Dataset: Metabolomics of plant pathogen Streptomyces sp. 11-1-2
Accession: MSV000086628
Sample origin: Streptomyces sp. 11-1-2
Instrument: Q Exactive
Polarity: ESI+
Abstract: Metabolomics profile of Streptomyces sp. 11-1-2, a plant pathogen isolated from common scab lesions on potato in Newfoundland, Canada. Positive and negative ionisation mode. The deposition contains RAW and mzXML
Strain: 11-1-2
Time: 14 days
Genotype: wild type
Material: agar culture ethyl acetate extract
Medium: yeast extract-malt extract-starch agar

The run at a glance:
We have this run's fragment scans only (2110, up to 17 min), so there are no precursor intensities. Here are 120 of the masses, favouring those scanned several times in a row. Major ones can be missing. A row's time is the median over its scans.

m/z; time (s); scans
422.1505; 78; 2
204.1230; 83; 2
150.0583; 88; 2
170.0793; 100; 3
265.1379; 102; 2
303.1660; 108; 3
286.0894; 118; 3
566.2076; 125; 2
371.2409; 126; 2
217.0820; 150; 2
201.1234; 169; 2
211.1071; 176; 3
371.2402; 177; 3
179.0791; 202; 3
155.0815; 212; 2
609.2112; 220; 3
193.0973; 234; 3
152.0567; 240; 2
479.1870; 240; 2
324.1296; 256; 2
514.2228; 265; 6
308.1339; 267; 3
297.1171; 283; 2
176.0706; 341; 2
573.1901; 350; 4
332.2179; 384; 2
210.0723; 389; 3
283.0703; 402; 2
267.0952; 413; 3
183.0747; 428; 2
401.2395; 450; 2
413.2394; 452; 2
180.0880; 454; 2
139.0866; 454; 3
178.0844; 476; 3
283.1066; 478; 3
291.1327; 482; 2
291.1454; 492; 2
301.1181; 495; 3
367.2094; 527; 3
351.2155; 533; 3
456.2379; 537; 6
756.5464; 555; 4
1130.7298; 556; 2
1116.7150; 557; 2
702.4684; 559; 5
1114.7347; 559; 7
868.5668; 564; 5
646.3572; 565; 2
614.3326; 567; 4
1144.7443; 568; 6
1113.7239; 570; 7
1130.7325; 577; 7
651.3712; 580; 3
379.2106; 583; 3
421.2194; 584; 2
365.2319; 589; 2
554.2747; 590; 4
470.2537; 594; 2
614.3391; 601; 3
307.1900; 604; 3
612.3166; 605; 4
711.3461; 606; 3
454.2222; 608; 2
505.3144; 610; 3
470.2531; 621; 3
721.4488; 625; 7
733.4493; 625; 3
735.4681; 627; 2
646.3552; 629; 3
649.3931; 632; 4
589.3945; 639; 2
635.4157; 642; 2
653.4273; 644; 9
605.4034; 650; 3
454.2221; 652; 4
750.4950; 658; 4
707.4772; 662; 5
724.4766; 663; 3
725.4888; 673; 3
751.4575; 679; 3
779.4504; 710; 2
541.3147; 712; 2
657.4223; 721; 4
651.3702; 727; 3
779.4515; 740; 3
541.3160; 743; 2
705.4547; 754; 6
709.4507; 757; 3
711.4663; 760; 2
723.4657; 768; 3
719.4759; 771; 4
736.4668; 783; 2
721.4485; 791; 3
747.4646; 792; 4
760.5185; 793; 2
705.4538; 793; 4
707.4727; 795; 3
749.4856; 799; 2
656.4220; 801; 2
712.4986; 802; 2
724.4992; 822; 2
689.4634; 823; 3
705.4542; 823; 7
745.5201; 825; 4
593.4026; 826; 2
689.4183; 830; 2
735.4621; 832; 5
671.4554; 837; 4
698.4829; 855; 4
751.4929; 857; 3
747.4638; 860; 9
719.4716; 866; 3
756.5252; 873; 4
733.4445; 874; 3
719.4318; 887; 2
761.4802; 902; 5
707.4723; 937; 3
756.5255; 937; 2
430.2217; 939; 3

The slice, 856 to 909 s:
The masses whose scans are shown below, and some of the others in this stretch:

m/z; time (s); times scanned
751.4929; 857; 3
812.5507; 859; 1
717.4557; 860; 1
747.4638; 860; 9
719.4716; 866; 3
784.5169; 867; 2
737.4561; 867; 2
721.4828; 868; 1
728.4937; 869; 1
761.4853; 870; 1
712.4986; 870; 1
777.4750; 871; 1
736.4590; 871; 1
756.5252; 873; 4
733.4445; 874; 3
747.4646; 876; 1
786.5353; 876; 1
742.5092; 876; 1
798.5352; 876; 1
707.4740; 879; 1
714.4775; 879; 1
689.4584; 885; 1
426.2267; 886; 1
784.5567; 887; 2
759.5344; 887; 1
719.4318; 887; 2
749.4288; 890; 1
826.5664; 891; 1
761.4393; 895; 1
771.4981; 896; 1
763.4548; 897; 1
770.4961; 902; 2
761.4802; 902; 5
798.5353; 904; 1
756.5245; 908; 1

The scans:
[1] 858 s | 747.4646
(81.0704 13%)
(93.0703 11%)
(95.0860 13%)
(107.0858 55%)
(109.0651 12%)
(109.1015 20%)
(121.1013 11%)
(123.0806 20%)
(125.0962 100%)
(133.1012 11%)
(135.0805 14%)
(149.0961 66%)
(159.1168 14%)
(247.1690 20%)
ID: Tentatively Nigericin, COC1CC(CC2CCC(C)C(C(C)C(=O)O)O2)OC2(OC(C)(C3CCC(C)(C4OC(C5OC(O)(CO)C(C)CC5C)CC4C)O3)CC2C)C1C or a related isomer (C40H68O11, [M+Na]+). Another ion of the same compound would help confirm this. (p = 0.64).
Peak assignments: 81.0704 C6H9+ | 93.0703 C7H9+ | 95.0860 C7H11+ | 107.0858 C8H11+ | 109.0651 C7H9O+ | 109.1015 C8H13+ | 121.1013 C9H13+ | 123.0806 C8H11O+ | 125.0962 C8H13O+ | 133.1012 C10H13+ | 135.0805 C9H11O+ | 149.0961 C10H13O+ | 159.1168 C12H15+ | 247.1690 C16H23O2+

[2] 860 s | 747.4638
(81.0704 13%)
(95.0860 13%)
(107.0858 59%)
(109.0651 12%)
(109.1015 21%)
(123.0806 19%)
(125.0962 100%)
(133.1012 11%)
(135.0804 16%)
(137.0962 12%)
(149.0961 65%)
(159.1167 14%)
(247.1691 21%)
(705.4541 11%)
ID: Tentatively Nigericin, COC1CC(CC2CCC(C)C(C(C)C(=O)O)O2)OC2(OC(C)(C3CCC(C)(C4OC(C5OC(O)(CO)C(C)CC5C)CC4C)O3)CC2C)C1C or a related isomer (C40H68O11, [M+Na]+). Another ion of the same compound would help confirm this. (p = 0.63).
Peak assignments: 81.0704 C6H9+ | 95.0860 C7H11+ | 107.0858 C8H11+ | 109.0651 C7H9O+ | 109.1015 C8H13+ | 123.0806 C8H11O+ | 125.0962 C8H13O+ | 133.1012 C10H13+ | 135.0804 C9H11O+ | 137.0962 C9H13O+ | 149.0961 C10H13O+ | 159.1167 C12H15+ | 247.1691 C16H23O2+ | 705.4541 C38H66NaO10+ (C2H2O lost)

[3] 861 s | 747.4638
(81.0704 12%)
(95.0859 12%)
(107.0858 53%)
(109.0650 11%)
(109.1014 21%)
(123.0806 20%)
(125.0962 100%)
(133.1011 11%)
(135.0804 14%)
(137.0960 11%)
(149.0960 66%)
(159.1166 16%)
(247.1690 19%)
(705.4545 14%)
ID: Tentatively Nigericin, COC1CC(CC2CCC(C)C(C(C)C(=O)O)O2)OC2(OC(C)(C3CCC(C)(C4OC(C5OC(O)(CO)C(C)CC5C)CC4C)O3)CC2C)C1C or a related isomer (C40H68O11, [M+Na]+). Another ion of the same compound would help confirm this. (p = 0.59).
Peak assignments: 81.0704 C6H9+ | 95.0859 C7H11+ | 107.0858 C8H11+ | 109.0650 C7H9O+ | 109.1014 C8H13+ | 123.0806 C8H11O+ | 125.0962 C8H13O+ | 133.1011 C10H13+ | 135.0804 C9H11O+ | 137.0960 C9H13O+ | 149.0960 C10H13O+ | 159.1166 C12H15+ | 247.1690 C16H23O2+ | 705.4545 C38H66NaO10+ (C2H2O lost)

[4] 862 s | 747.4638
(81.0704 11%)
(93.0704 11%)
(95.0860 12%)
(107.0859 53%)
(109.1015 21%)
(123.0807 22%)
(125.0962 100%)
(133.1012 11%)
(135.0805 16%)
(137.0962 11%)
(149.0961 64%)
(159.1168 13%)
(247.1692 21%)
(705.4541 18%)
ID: Tentatively Nigericin, COC1CC(CC2CCC(C)C(C(C)C(=O)O)O2)OC2(OC(C)(C3CCC(C)(C4OC(C5OC(O)(CO)C(C)CC5C)CC4C)O3)CC2C)C1C or a related isomer (C40H68O11, [M+Na]+). Another ion of the same compound would help confirm this. (p = 0.63).
Peak assignments: 81.0704 C6H9+ | 93.0704 C7H9+ | 95.0860 C7H11+ | 107.0859 C8H11+ | 109.1015 C8H13+ | 123.0807 C8H11O+ | 125.0962 C8H13O+ | 133.1012 C10H13+ | 135.0805 C9H11O+ | 137.0962 C9H13O+ | 149.0961 C10H13O+ | 159.1168 C12H15+ | 247.1692 C16H23O2+ | 705.4541 C38H66NaO10+ (C2H2O lost)

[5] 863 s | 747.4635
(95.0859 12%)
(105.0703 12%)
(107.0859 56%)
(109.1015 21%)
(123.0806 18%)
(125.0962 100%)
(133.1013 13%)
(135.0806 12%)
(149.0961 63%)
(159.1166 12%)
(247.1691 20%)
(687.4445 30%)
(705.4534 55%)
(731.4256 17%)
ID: Mass differences fit C2H2O to 705.4534, C2H4O2 to 687.4445. Fragments with one fitting formula: 149.0961 C10H13O+, 135.0806 C9H11O+, 133.1013 C10H13+, 125.0962 C8H13O+, 123.0806 C8H11O+, 109.1015 C8H13+, 107.0859 C8H11+, 105.0703 C8H9+, 95.0859 C7H11+. Tentative formulas, best first: C37H67N2O13+ 0.44.

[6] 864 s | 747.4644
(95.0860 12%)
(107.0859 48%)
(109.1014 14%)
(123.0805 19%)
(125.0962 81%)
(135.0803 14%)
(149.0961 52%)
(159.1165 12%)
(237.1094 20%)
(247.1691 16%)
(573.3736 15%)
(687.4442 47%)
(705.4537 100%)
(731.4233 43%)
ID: Ion formula probably C40H68NaO11+. Another ion of the same compound would help confirm this. (p = 0.60).
Peak assignments: 95.0860 C7H11+ | 107.0859 C8H11+ | 109.1014 C8H13+ | 123.0805 C8H11O+ | 125.0962 C8H13O+ | 135.0803 C9H11O+ | 149.0961 C10H13O+ | 159.1165 C12H15+ | 237.1094 C11H18NaO4+ | 247.1691 C16H23O2+ | 687.4442 C38H64NaO9+ (C2H4O2 lost)

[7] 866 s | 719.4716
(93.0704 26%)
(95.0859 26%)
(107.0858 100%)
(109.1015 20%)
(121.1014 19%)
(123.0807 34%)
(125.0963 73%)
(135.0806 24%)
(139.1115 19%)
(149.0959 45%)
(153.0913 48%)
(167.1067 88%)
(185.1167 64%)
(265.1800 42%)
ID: Fragments with one fitting formula: 153.0913 C9H13O2+, 149.0959 C10H13O+, 139.1115 C9H15O+, 135.0806 C9H11O+, 125.0963 C8H13O+, 123.0807 C8H11O+, 121.1014 C9H13+, 109.1015 C8H13+, 107.0858 C8H11+, 95.0859 C7H11+, 93.0704 C7H9+.

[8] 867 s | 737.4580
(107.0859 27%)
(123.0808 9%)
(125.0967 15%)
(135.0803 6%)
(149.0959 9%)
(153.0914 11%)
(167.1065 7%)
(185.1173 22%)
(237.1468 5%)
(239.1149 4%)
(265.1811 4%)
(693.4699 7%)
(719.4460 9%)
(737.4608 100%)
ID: Mass differences fit CO2 to 693.4699. Fragments with one fitting formula: 153.0914 C9H13O2+, 149.0959 C10H13O+, 135.0803 C9H11O+, 125.0967 C8H13O+, 123.0808 C8H11O+, 107.0859 C8H11+.

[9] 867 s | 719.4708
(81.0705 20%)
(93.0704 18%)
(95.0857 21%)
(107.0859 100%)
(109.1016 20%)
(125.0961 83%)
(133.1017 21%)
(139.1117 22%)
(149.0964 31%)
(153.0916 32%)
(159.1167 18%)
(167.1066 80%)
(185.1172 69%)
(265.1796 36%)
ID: Fragments with one fitting formula: 159.1167 C12H15+, 153.0916 C9H13O2+, 149.0964 C10H13O+, 139.1117 C9H15O+, 133.1017 C10H13+, 125.0961 C8H13O+, 109.1016 C8H13+, 107.0859 C8H11+, 95.0857 C7H11+, 93.0704 C7H9+. Tentative formulas, best first: C34H72O13P+ 0.34; C39H68NaO10+ 0.23; C41H67O10+ 0.12.

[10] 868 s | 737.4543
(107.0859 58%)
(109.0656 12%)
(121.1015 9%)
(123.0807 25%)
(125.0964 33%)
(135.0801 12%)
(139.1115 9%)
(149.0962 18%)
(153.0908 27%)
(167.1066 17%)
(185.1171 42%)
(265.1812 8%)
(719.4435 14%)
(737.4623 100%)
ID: Fragments with one fitting formula: 149.0962 C10H13O+, 139.1115 C9H15O+, 125.0964 C8H13O+, 123.0807 C8H11O+, 121.1015 C9H13+, 107.0859 C8H11+.

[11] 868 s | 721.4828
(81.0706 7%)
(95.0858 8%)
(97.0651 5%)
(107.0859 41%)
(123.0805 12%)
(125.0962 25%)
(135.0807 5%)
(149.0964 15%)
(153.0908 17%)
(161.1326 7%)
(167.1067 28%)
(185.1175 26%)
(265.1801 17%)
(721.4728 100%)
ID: Fragments with one fitting formula: 161.1326 C12H17+, 149.0964 C10H13O+, 135.0807 C9H11O+, 125.0962 C8H13O+, 123.0805 C8H11O+, 107.0859 C8H11+, 97.0651 C6H9O+, 95.0858 C7H11+. Tentative formulas, best first: C48H65O5+ 0.47.

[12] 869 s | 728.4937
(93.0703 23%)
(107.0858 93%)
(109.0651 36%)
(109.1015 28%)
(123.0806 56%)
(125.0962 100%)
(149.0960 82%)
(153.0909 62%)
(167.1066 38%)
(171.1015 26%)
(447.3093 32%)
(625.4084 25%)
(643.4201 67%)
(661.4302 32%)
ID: Likely formula C39H66O11 ([M+NH4]+, ion C39H70NO11+). (p = 0.99).
Peak assignments: 93.0703 C7H9+ | 107.0858 C8H11+ | 109.0651 C7H9O+ | 109.1015 C8H13+ | 123.0806 C8H11O+ | 125.0962 C8H13O+ | 149.0960 C10H13O+ | 153.0909 C9H13O2+ | 167.1066 C10H15O2+ | 171.1015 C9H15O3+ | 643.4201 C38H59O8+ | 661.4302 C38H61O9+
Possible structures for C39H66O11 [M+NH4]+ (probability): O-Demethylabierixin, CC(=CC(C)C(=O)O)CCC(O)CC1CC(O)C(C)C2(O1)OC(C)(C1CCC(C)(C3OC(C4OC(O)(CO)C(C)CC4C)CC3C)O1)CC2C (0.05) | C=CCOC(=O)C(C)C(OC)C(C)C1OC2(CCC(C)(C3CCC(CC)(C4OC(C5OC(O)(CO)C(C)CC5C)CC4C)O3)O2)CC(O)C1C (0.04) | CC1CC(C)C(O)(CO)OC1C1CC(C)C(C2(C)CCC(C3(C)CC(C)C4(OC(CC5CCC(C)C(C(C)C(=O)O)O5)CC(O)C4C)O3)O2)O1 (in silico) (0.03) | something else (0.88)

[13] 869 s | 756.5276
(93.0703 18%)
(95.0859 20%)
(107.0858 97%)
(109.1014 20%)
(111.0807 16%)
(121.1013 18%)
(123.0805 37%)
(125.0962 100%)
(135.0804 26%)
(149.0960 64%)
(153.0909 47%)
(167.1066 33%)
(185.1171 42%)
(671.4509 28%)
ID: Likely formula C41H70O11 ([M+NH4]+, ion C41H74NO11+). (p = 0.99).
Peak assignments: 93.0703 C7H9+ | 95.0859 C7H11+ | 107.0858 C8H11+ | 109.1014 C8H13+ | 111.0807 C7H11O+ | 121.1013 C9H13+ | 123.0805 C8H11O+ | 125.0962 C8H13O+ | 135.0804 C9H11O+ | 149.0960 C10H13O+ | 153.0909 C9H13O2+ | 167.1066 C10H15O2+ | 185.1171 C10H17O3+ | 671.4509 C40H63O8+
Possible structures for C41H70O11 [M+NH4]+ (probability): COC1CC(CC2CCC(C)C(C(C)C(=O)O)O2)OC2(OC(C)(C3CCC(C)(C4OC(C5OC(CO)(OC)C(C)CC5C)CC4C)O3)CC2C)C1C (0.08) | COCC1(O)OC(C2CC(C)C(C3(C)CCC(C4(C)CC(C)C5(OC(CC6CCC(C)C(C(C)C(=O)O)O6)CC(OC)C5C)O4)O3)O2)C(C)CC1C (0.04) | COC(=O)C(C)C1OC(CC2CC(OC)C(C)C3(O2)OC(C)(C2CCC(C)(C4OC(C5OC(O)(CO)C(C)CC5C)CC4C)O2)CC3C)CCC1C (in silico) (0.04) | COC1CC(CC(O)CCC(C)C=C(C)C(=O)O)OC2(OC(C)(C3CCC(C)(C4OC(C5OC(OC)(OC)C(C)CC5C)CC4C)O3)CC2C)C1C (0.04) | something else (0.80)

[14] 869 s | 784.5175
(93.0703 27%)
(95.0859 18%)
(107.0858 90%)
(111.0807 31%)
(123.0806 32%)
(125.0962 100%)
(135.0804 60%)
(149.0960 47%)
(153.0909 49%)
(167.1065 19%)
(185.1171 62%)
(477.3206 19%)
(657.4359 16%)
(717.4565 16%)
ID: Tentatively COC1CC(CC2CCC(C)C(C(C)C(=O)O)O2)OC2(OC(C)(C3CCC(C)(C4OC(C5OC(O)(COC(C)=O)C(C)CC5C)CC4C)O3)CC2C)C1C or a related isomer (C42H70O12, [M+NH4]+). (p = 0.52).
Peak assignments: 93.0703 C7H9+ | 95.0859 C7H11+ | 107.0858 C8H11+ | 111.0807 C7H11O+ | 123.0806 C8H11O+ | 125.0962 C8H13O+ | 135.0804 C9H11O+ | 149.0960 C10H13O+ | 153.0909 C9H13O2+ | 167.1065 C10H15O2+ | 185.1171 C10H17O3+ | 477.3206 C28H45O6+ | 657.4359 C39H61O8+ | 717.4565 C41H65O10+
Possible structures for C42H70O12 [M+NH4]+ (probability): COC1CC(CC2CCC(C)C(C(C)C(=O)O)O2)OC2(OC(C)(C3CCC(C)(C4OC(C5OC(O)(COC(C)=O)C(C)CC5C)CC4C)O3)CC2C)C1C (0.33) | something else (0.67)

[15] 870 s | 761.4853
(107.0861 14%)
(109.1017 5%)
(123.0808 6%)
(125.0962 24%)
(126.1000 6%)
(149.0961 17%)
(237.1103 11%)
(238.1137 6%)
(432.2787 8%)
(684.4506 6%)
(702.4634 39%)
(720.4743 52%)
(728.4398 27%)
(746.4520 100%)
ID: Fragments with one fitting formula: 149.0961 C10H13O+, 125.0962 C8H13O+, 123.0808 C8H11O+, 109.1017 C8H13+, 107.0861 C8H11+.

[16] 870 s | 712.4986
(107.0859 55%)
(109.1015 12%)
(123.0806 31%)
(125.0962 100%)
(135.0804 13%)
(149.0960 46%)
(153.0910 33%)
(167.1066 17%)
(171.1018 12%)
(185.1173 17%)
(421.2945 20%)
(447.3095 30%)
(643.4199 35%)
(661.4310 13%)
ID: Likely formula C39H66O10 ([M+NH4]+, ion C39H70NO10+). (p = 0.82).
Peak assignments: 107.0859 C8H11+ | 109.1015 C8H13+ | 123.0806 C8H11O+ | 125.0962 C8H13O+ | 135.0804 C9H11O+ | 149.0960 C10H13O+ | 153.0910 C9H13O2+ | 167.1066 C10H15O2+ | 171.1018 C9H15O3+ | 185.1173 C10H17O3+ | 421.2945 C25H41O5+
Possible structures for C39H66O10 [M+NH4]+ (probability): CC1CC(C)C(O)(CO)OC1C1CC(C)C(C2(C)CCC(C3(C)CC(C)C4(OC(CC5CCC(C)C(C(C)C(=O)O)O5)CCC4C)O3)O2)O1 (0.07) | COC1CC(CC2CCC(C)C(C(C)C(=O)O)O2)OC2(OC(C)(C3CCC(C)(C4OC(C5OC(O)C(C)CC5C)CC4C)O3)CC2C)C1C (0.06) | something else (0.87)

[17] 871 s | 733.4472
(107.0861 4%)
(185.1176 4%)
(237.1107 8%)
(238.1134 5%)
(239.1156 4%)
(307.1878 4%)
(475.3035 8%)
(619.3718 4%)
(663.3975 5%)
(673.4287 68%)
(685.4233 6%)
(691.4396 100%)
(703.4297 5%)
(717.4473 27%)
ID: Ion formula probably C39H66NaO11+. Another ion of the same compound would help confirm this. (p = 0.72).
Peak assignments: 107.0861 C8H11+ | 185.1176 C10H17O3+ | 237.1107 C11H18NaO4+ | 475.3035 C26H44NaO6+ | 673.4287 C37H62NaO9+ (C2H4O2 lost) | 691.4396 C37H64NaO10+ (C2H2O lost)

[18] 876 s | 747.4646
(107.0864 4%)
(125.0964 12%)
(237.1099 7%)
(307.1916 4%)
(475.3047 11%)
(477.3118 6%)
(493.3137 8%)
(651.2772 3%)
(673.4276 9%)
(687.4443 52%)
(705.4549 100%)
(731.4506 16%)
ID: Tentatively Nigericin, COC1CC(CC2CCC(C)C(C(C)C(=O)O)O2)OC2(OC(C)(C3CCC(C)(C4OC(C5OC(O)(CO)C(C)CC5C)CC4C)O3)CC2C)C1C or a related isomer (C40H68O11, [M+Na]+). (p = 0.59).
Peak assignments: 125.0964 C8H13O+ | 237.1099 C11H18NaO4+ | 475.3047 C26H44NaO6+ | 493.3137 C26H46NaO7+ | 687.4443 C38H64NaO9+ (C2H4O2 lost) | 705.4549 C38H66NaO10+ (C2H2O lost)
Possible structures for C40H68O11 [M+Na]+ (probability): Nigericin, COC1CC(CC2CCC(C)C(C(C)C(=O)O)O2)OC2(OC(C)(C3CCC(C)(C4OC(C5OC(O)(CO)C(C)CC5C)CC4C)O3)CC2C)C1C (0.20) | Abierixin, COC1CC(CC(O)CCC(C)C=C(C)C(=O)O)OC2(OC(C)(C3CCC(C)(C4OC(C5OC(O)(CO)C(C)CC5C)CC4C)O3)CC2C)C1C (0.10) | something else (0.70)

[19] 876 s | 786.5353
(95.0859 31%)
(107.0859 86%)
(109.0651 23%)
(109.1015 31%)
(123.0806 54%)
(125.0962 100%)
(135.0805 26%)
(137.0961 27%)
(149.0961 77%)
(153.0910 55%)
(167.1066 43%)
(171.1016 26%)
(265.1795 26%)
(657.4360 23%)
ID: Likely formula C42H72O12 ([M+NH4]+, ion C42H76NO12+). (p = 0.99).
Peak assignments: 95.0859 C7H11+ | 107.0859 C8H11+ | 109.0651 C7H9O+ | 109.1015 C8H13+ | 123.0806 C8H11O+ | 125.0962 C8H13O+ | 135.0805 C9H11O+ | 137.0961 C9H13O+ | 149.0961 C10H13O+ | 153.0910 C9H13O2+ | 167.1066 C10H15O2+ | 171.1016 C9H15O3+ | 265.1795 C16H25O3+ | 657.4360 C39H61O8+

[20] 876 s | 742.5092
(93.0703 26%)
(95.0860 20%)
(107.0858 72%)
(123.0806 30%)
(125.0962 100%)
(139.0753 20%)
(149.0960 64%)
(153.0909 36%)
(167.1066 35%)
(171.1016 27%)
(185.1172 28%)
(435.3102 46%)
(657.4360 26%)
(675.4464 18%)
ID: Nigericin, COC1CC(CC2CCC(C)C(C(C)C(=O)O)O2)OC2(OC(C)(C3CCC(C)(C4OC(C5OC(O)(CO)C(C)CC5C)CC4C)O3)CC2C)C1C or a close isomer (C40H68O11, [M+NH4]+). (p = 0.92).
Peak assignments: 93.0703 C7H9+ | 95.0860 C7H11+ | 107.0858 C8H11+ | 123.0806 C8H11O+ | 125.0962 C8H13O+ | 139.0753 C8H11O2+ | 149.0960 C10H13O+ | 153.0909 C9H13O2+ | 167.1066 C10H15O2+ | 171.1016 C9H15O3+ | 185.1172 C10H17O3+ | 435.3102 C26H43O5+ | 657.4360 C39H61O8+ | 675.4464 C39H63O9+
Possible structures for C40H68O11 [M+NH4]+ (probability): Nigericin, COC1CC(CC2CCC(C)C(C(C)C(=O)O)O2)OC2(OC(C)(C3CCC(C)(C4OC(C5OC(O)(CO)C(C)CC5C)CC4C)O3)CC2C)C1C (0.19) | Abierixin, COC1CC(CC(O)CCC(C)C=C(C)C(=O)O)OC2(OC(C)(C3CCC(C)(C4OC(C5OC(O)(CO)C(C)CC5C)CC4C)O3)CC2C)C1C (0.06) | COC(=O)C(C)C1OC(CC2CC(O)C(C)C3(O2)OC(C)(C2CCC(C)(C4OC(C5OC(O)(CO)C(C)CC5C)CC4C)O2)CC3C)CCC1C (in silico) (0.04) | something else (0.71)

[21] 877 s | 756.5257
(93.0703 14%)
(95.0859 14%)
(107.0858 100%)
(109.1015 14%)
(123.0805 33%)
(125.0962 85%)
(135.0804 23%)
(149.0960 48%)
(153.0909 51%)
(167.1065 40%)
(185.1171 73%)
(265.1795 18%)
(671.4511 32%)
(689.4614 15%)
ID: Likely formula C41H70O11 ([M+NH4]+, ion C41H74NO11+). (p = 1.00).
Peak assignments: 93.0703 C7H9+ | 95.0859 C7H11+ | 107.0858 C8H11+ | 109.1015 C8H13+ | 123.0805 C8H11O+ | 125.0962 C8H13O+ | 135.0804 C9H11O+ | 149.0960 C10H13O+ | 153.0909 C9H13O2+ | 167.1065 C10H15O2+ | 185.1171 C10H17O3+ | 265.1795 C16H25O3+ | 671.4511 C40H63O8+ | 689.4614 C40H65O9+
Possible structures for C41H70O11 [M+NH4]+ (probability): COC1CC(CC2CCC(C)C(C(C)C(=O)O)O2)OC2(OC(C)(C3CCC(C)(C4OC(C5OC(CO)(OC)C(C)CC5C)CC4C)O3)CC2C)C1C (0.08) | COCC1(O)OC(C2CC(C)C(C3(C)CCC(C4(C)CC(C)C5(OC(CC6CCC(C)C(C(C)C(=O)O)O6)CC(OC)C5C)O4)O3)O2)C(C)CC1C (0.04) | COC(=O)C(C)C1OC(CC2CC(OC)C(C)C3(O2)OC(C)(C2CCC(C)(C4OC(C5OC(O)(CO)C(C)CC5C)CC4C)O2)CC3C)CCC1C (in silico) (0.04) | COC1CC(CC(O)CCC(C)C=C(C)C(=O)O)OC2(OC(C)(C3CCC(C)(C4OC(C5OC(OC)(OC)C(C)CC5C)CC4C)O3)CC2C)C1C (0.04) | something else (0.80)

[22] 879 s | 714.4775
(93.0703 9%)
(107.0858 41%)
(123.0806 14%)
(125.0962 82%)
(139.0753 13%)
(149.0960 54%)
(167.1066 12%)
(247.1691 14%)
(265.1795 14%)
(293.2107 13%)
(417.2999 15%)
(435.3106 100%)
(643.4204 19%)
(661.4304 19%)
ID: Likely formula C38H64O11 ([M+NH4]+, ion C38H68NO11+). (p = 1.00).
Peak assignments: 93.0703 C7H9+ | 107.0858 C8H11+ | 123.0806 C8H11O+ | 125.0962 C8H13O+ | 139.0753 C8H11O2+ | 149.0960 C10H13O+ | 167.1066 C10H15O2+ | 247.1691 C16H23O2+ | 265.1795 C16H25O3+ | 293.2107 C18H29O3+ | 417.2999 C26H41O4+ | 435.3106 C26H43O5+ | 643.4204 C38H59O8+ | 661.4304 C38H61O9+ (2 H2O + NH3 lost)

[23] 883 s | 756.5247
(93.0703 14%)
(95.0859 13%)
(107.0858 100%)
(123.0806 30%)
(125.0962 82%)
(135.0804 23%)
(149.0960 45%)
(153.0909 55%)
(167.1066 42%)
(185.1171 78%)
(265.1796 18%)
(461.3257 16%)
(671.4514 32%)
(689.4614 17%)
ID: Likely formula C41H70O11 ([M+NH4]+, ion C41H74NO11+). (p = 1.00).
Peak assignments: 93.0703 C7H9+ | 95.0859 C7H11+ | 107.0858 C8H11+ | 123.0806 C8H11O+ | 125.0962 C8H13O+ | 135.0804 C9H11O+ | 149.0960 C10H13O+ | 153.0909 C9H13O2+ | 167.1066 C10H15O2+ | 185.1171 C10H17O3+ | 265.1796 C16H25O3+ | 461.3257 C28H45O5+ | 671.4514 C40H63O8+ | 689.4614 C40H65O9+
Possible structures for C41H70O11 [M+NH4]+ (probability): COC1CC(CC2CCC(C)C(C(C)C(=O)O)O2)OC2(OC(C)(C3CCC(C)(C4OC(C5OC(CO)(OC)C(C)CC5C)CC4C)O3)CC2C)C1C (0.08) | COCC1(O)OC(C2CC(C)C(C3(C)CCC(C4(C)CC(C)C5(OC(CC6CCC(C)C(C(C)C(=O)O)O6)CC(OC)C5C)O4)O3)O2)C(C)CC1C (0.04) | COC(=O)C(C)C1OC(CC2CC(OC)C(C)C3(O2)OC(C)(C2CCC(C)(C4OC(C5OC(O)(CO)C(C)CC5C)CC4C)O2)CC3C)CCC1C (in silico) (0.04) | COC1CC(CC(O)CCC(C)C=C(C)C(=O)O)OC2(OC(C)(C3CCC(C)(C4OC(C5OC(OC)(OC)C(C)CC5C)CC4C)O3)CC2C)C1C (0.04) | something else (0.80)

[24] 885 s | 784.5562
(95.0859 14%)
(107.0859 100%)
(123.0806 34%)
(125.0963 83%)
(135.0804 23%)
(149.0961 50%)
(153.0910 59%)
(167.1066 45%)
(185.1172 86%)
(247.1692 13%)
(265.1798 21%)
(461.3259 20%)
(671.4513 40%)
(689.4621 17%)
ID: Likely formula C43H74O11 ([M+NH4]+, ion C43H78NO11+). (p = 0.94).
Peak assignments: 95.0859 C7H11+ | 107.0859 C8H11+ | 123.0806 C8H11O+ | 125.0963 C8H13O+ | 135.0804 C9H11O+ | 149.0961 C10H13O+ | 153.0910 C9H13O2+ | 167.1066 C10H15O2+ | 185.1172 C10H17O3+ | 247.1692 C16H23O2+ | 265.1798 C16H25O3+ | 461.3259 C28H45O5+ | 671.4513 C40H63O8+ | 689.4621 C40H65O9+

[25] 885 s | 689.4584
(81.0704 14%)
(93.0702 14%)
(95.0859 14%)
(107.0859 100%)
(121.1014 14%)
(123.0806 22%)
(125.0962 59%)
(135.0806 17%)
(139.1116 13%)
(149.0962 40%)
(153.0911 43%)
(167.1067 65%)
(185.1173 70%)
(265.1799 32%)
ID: Tentative formulas, best first: C35H65N2O11+ 0.53. The first would be C35H64N2O11 as [M+H]+. Under C35H65N2O11+: peaks explained: 265.1799 C16H25O3+, 185.1173 C10H17O3+, 167.1067 C10H15O2+, 153.0911 C9H13O2+, 149.0962 C10H13O+, 139.1116 C9H15O+, 135.0806 C9H11O+, 125.0962 C8H13O+, 123.0806 C8H11O+, 121.1014 C9H13+, 107.0859 C8H11+, 95.0859 C7H11+, 93.0702 C7H9+, 81.0704 C6H9+.

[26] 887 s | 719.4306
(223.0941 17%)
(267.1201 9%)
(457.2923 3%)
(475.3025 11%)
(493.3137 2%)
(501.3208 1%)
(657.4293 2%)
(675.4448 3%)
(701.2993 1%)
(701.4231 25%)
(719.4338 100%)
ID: Likely formula C38H64O11 ([M+Na]+, ion C38H64NaO11+). (p = 0.97).
Peak assignments: 223.0941 C10H16NaO4+ | 267.1201 C12H20NaO5+ | 457.2923 C26H42NaO5+ | 475.3025 C26H44NaO6+ | 493.3137 C26H46NaO7+ | 675.4448 C37H64NaO9+ (CO2 lost) | 701.4231 C38H62NaO10+ (H2O lost) | 719.4338 precursor

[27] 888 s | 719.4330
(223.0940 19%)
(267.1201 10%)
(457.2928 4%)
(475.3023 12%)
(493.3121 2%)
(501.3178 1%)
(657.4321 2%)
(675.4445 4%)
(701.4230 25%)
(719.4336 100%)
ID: Likely formula C38H64O11 ([M+Na]+, ion C38H64NaO11+). (p = 0.97).
Peak assignments: 223.0940 C10H16NaO4+ | 267.1201 C12H20NaO5+ | 457.2928 C26H42NaO5+ | 675.4445 C37H64NaO9+ (CO2 lost) | 701.4230 C38H62NaO10+ (H2O lost) | 719.4336 precursor

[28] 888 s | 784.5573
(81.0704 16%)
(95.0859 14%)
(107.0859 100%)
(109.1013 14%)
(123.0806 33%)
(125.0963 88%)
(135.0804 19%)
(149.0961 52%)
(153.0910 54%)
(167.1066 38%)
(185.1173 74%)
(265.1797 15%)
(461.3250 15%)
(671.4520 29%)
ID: Likely formula C43H74O11 ([M+NH4]+, ion C43H78NO11+). (p = 0.87).
Peak assignments: 81.0704 C6H9+ | 95.0859 C7H11+ | 107.0859 C8H11+ | 109.1013 C8H13+ | 123.0806 C8H11O+ | 125.0963 C8H13O+ | 135.0804 C9H11O+ | 149.0961 C10H13O+ | 153.0910 C9H13O2+ | 167.1066 C10H15O2+ | 185.1173 C10H17O3+ | 265.1797 C16H25O3+ | 671.4520 C40H63O8+

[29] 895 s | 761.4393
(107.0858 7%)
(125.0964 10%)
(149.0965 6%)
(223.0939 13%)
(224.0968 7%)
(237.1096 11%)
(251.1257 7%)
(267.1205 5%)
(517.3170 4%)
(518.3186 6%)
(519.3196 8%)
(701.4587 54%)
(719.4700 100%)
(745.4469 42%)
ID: Fragments with one fitting formula: 149.0965 C10H13O+, 125.0964 C8H13O+, 107.0858 C8H11+.

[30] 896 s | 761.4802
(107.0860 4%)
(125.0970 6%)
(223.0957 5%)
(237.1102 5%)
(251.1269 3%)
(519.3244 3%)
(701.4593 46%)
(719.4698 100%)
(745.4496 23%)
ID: Likely formula C41H70O11 ([M+Na]+, ion C41H70NaO11+). This scan alone may not settle the call. (p = 0.88).
Peak assignments: 125.0970 C8H13O+ | 237.1102 C11H18NaO4+ | 701.4593 C39H66NaO9+ (C2H4O2 lost) | 719.4698 C39H68NaO10+ (C2H2O lost) | 745.4496 C40H66NaO11+ (CH4 lost)
Possible structures for C41H70O11 [M+Na]+ (probability): COC1CC(CC2CCC(C)C(C(C)C(=O)O)O2)OC2(OC(C)(C3CCC(C)(C4OC(C5OC(CO)(OC)C(C)CC5C)CC4C)O3)CC2C)C1C (0.07) | COC1CC(CC2CCC(C)C(C(C)C(=O)O)O2)OC2(OC(C)(C3CCC(C)(C4OC(C5OC(OC)(OC)C(C)CC5C)CC4C)O3)CC2C)C1C (in silico) (0.03) | something else (0.90)

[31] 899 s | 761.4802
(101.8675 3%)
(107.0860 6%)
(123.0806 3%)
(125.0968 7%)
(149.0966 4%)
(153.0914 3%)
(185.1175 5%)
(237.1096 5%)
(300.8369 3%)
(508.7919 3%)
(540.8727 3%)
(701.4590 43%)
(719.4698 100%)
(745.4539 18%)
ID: Likely formula C41H70O11 ([M+Na]+, ion C41H70NaO11+). This scan alone may not settle the call. (p = 0.87).
Peak assignments: 107.0860 C8H11+ | 125.0968 C8H13O+ | 149.0966 C10H13O+ | 185.1175 C10H17O3+ | 237.1096 C11H18NaO4+ | 701.4590 C39H66NaO9+ (C2H4O2 lost) | 719.4698 C39H68NaO10+ (C2H2O lost)
Possible structures for C41H70O11 [M+Na]+ (probability): COC1CC(CC2CCC(C)C(C(C)C(=O)O)O2)OC2(OC(C)(C3CCC(C)(C4OC(C5OC(CO)(OC)C(C)CC5C)CC4C)O3)CC2C)C1C (0.07) | COC1CC(CC2CCC(C)C(C(C)C(=O)O)O2)OC2(OC(C)(C3CCC(C)(C4OC(C5OC(OC)(OC)C(C)CC5C)CC4C)O3)CC2C)C1C (in silico) (0.03) | something else (0.90)

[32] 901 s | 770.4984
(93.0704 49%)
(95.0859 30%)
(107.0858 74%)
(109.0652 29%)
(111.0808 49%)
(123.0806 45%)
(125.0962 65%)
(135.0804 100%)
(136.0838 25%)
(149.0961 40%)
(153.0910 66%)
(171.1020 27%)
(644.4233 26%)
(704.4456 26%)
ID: Fragments with one fitting formula: 171.1020 C9H15O3+, 149.0961 C10H13O+, 135.0804 C9H11O+, 125.0962 C8H13O+, 123.0806 C8H11O+, 111.0808 C7H11O+, 109.0652 C7H9O+, 107.0858 C8H11+, 95.0859 C7H11+, 93.0704 C7H9+.

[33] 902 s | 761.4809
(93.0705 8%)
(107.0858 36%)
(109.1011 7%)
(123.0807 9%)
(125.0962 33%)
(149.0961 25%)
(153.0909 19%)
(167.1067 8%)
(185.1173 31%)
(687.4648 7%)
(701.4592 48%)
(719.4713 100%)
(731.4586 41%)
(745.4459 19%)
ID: Likely formula C41H70O11 ([M+Na]+, ion C41H70NaO11+). This scan alone may not settle the call. (p = 0.89).
Peak assignments: 93.0705 C7H9+ | 107.0858 C8H11+ | 109.1011 C8H13+ | 123.0807 C8H11O+ | 125.0962 C8H13O+ | 149.0961 C10H13O+ | 153.0909 C9H13O2+ | 167.1067 C10H15O2+ | 185.1173 C10H17O3+ | 701.4592 C39H66NaO9+ (C2H4O2 lost) | 719.4713 C39H68NaO10+ (C2H2O lost)
Possible structures for C41H70O11 [M+Na]+ (probability): COC1CC(CC2CCC(C)C(C(C)C(=O)O)O2)OC2(OC(C)(C3CCC(C)(C4OC(C5OC(CO)(OC)C(C)CC5C)CC4C)O3)CC2C)C1C (0.07) | COC1CC(CC2CCC(C)C(C(C)C(=O)O)O2)OC2(OC(C)(C3CCC(C)(C4OC(C5OC(OC)(OC)C(C)CC5C)CC4C)O3)CC2C)C1C (in silico) (0.03) | something else (0.90)

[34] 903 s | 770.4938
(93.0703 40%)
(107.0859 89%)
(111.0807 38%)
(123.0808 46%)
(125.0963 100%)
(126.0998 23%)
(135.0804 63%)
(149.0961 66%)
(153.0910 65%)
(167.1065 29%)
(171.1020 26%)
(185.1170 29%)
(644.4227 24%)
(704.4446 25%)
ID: Fragments with one fitting formula: 171.1020 C9H15O3+, 149.0961 C10H13O+, 135.0804 C9H11O+, 125.0963 C8H13O+, 123.0808 C8H11O+, 111.0807 C7H11O+, 107.0859 C8H11+, 93.0703 C7H9+.

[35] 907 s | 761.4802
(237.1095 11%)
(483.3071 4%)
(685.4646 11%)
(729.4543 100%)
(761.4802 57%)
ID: Tentatively COC1CC(CC2CCC(C)C(C(C)C(=O)O)O2)OC2(OC(C)(C3CCC(C)(C4OC(C5OC(CO)(OC)C(C)CC5C)CC4C)O3)CC2C)C1C or a related isomer (C41H70O11, [M+Na]+). (p = 0.51).
Peak assignments: 237.1095 C11H18NaO4+ | 685.4646 C39H66NaO8+ (C2H4O3 lost) | 729.4543 C40H66NaO10+ (CH4O lost) | 761.4802 precursor
Possible structures for C41H70O11 [M+Na]+ (probability): COC1CC(CC2CCC(C)C(C(C)C(=O)O)O2)OC2(OC(C)(C3CCC(C)(C4OC(C5OC(CO)(OC)C(C)CC5C)CC4C)O3)CC2C)C1C (0.09) | COC1CC(CC2CCC(C)C(C(C)C(=O)O)O2)OC2(OC(C)(C3CCC(C)(C4OC(C5OC(OC)(OC)C(C)CC5C)CC4C)O3)CC2C)C1C (in silico) (0.04) | something else (0.87)

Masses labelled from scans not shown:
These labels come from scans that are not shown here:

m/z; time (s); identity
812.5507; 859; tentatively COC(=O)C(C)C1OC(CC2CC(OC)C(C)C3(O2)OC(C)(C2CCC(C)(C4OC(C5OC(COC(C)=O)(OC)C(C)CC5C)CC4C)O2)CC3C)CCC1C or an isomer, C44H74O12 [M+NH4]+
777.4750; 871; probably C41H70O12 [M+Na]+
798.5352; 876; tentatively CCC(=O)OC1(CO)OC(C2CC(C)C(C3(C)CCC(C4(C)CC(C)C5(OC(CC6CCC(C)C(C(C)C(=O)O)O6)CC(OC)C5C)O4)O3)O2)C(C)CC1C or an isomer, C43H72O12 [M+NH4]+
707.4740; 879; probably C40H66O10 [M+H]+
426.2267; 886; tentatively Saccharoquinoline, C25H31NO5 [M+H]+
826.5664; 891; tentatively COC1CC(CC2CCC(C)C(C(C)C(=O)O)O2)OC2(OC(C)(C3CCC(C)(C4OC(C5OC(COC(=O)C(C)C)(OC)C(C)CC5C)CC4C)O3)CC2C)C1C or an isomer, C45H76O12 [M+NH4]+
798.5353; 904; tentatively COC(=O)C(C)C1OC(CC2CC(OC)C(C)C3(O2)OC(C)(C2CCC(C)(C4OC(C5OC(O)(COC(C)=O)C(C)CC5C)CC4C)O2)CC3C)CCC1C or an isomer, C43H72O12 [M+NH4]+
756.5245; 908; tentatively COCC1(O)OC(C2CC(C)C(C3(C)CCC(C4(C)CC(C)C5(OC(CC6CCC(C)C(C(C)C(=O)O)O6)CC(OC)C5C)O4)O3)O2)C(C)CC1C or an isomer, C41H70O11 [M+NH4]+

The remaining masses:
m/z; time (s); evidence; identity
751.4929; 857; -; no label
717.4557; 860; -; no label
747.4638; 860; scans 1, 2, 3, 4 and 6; tentatively Nigericin or an isomer, C40H68O11 [M+Na]+
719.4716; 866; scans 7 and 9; no label
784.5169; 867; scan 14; tentatively COC1CC(CC2CCC(C)C(C(C)C(=O)O)O2)OC2(OC(C)(C3CCC(C)(C4OC(C5OC(O)(COC(C)=O)C(C)CC5C)CC4C)O3)CC2C)C1C or an isomer, C42H70O12 [M+NH4]+
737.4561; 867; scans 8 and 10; no label
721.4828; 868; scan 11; no label
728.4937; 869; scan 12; probably C39H66O11 [M+NH4]+
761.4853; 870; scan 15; no label
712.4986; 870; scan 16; probably C39H66O10 [M+NH4]+
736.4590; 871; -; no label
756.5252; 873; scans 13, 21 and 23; probably C41H70O11 [M+NH4]+
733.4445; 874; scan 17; tentatively C39H66NaO11+
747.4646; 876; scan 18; tentatively Nigericin or an isomer, C40H68O11 [M+Na]+
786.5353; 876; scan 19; probably C42H72O12 [M+NH4]+
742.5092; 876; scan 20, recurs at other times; Nigericin or an isomer, C40H68O11 [M+NH4]+ (perhaps background, or a peak's tail)
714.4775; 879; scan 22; probably C38H64O11 [M+NH4]+
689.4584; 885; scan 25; no label
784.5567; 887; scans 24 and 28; probably C43H74O11 [M+NH4]+
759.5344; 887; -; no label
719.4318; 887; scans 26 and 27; probably C38H64O11 [M+Na]+
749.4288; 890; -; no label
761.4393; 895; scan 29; no label
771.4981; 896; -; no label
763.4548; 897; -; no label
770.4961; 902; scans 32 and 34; no label
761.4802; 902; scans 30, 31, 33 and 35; tentatively COC1CC(CC2CCC(C)C(C(C)C(=O)O)O2)OC2(OC(C)(C3CCC(C)(C4OC(C5OC(CO)(OC)C(C)CC5C)CC4C)O3)CC2C)C1C or an isomer, C41H70O11 [M+Na]+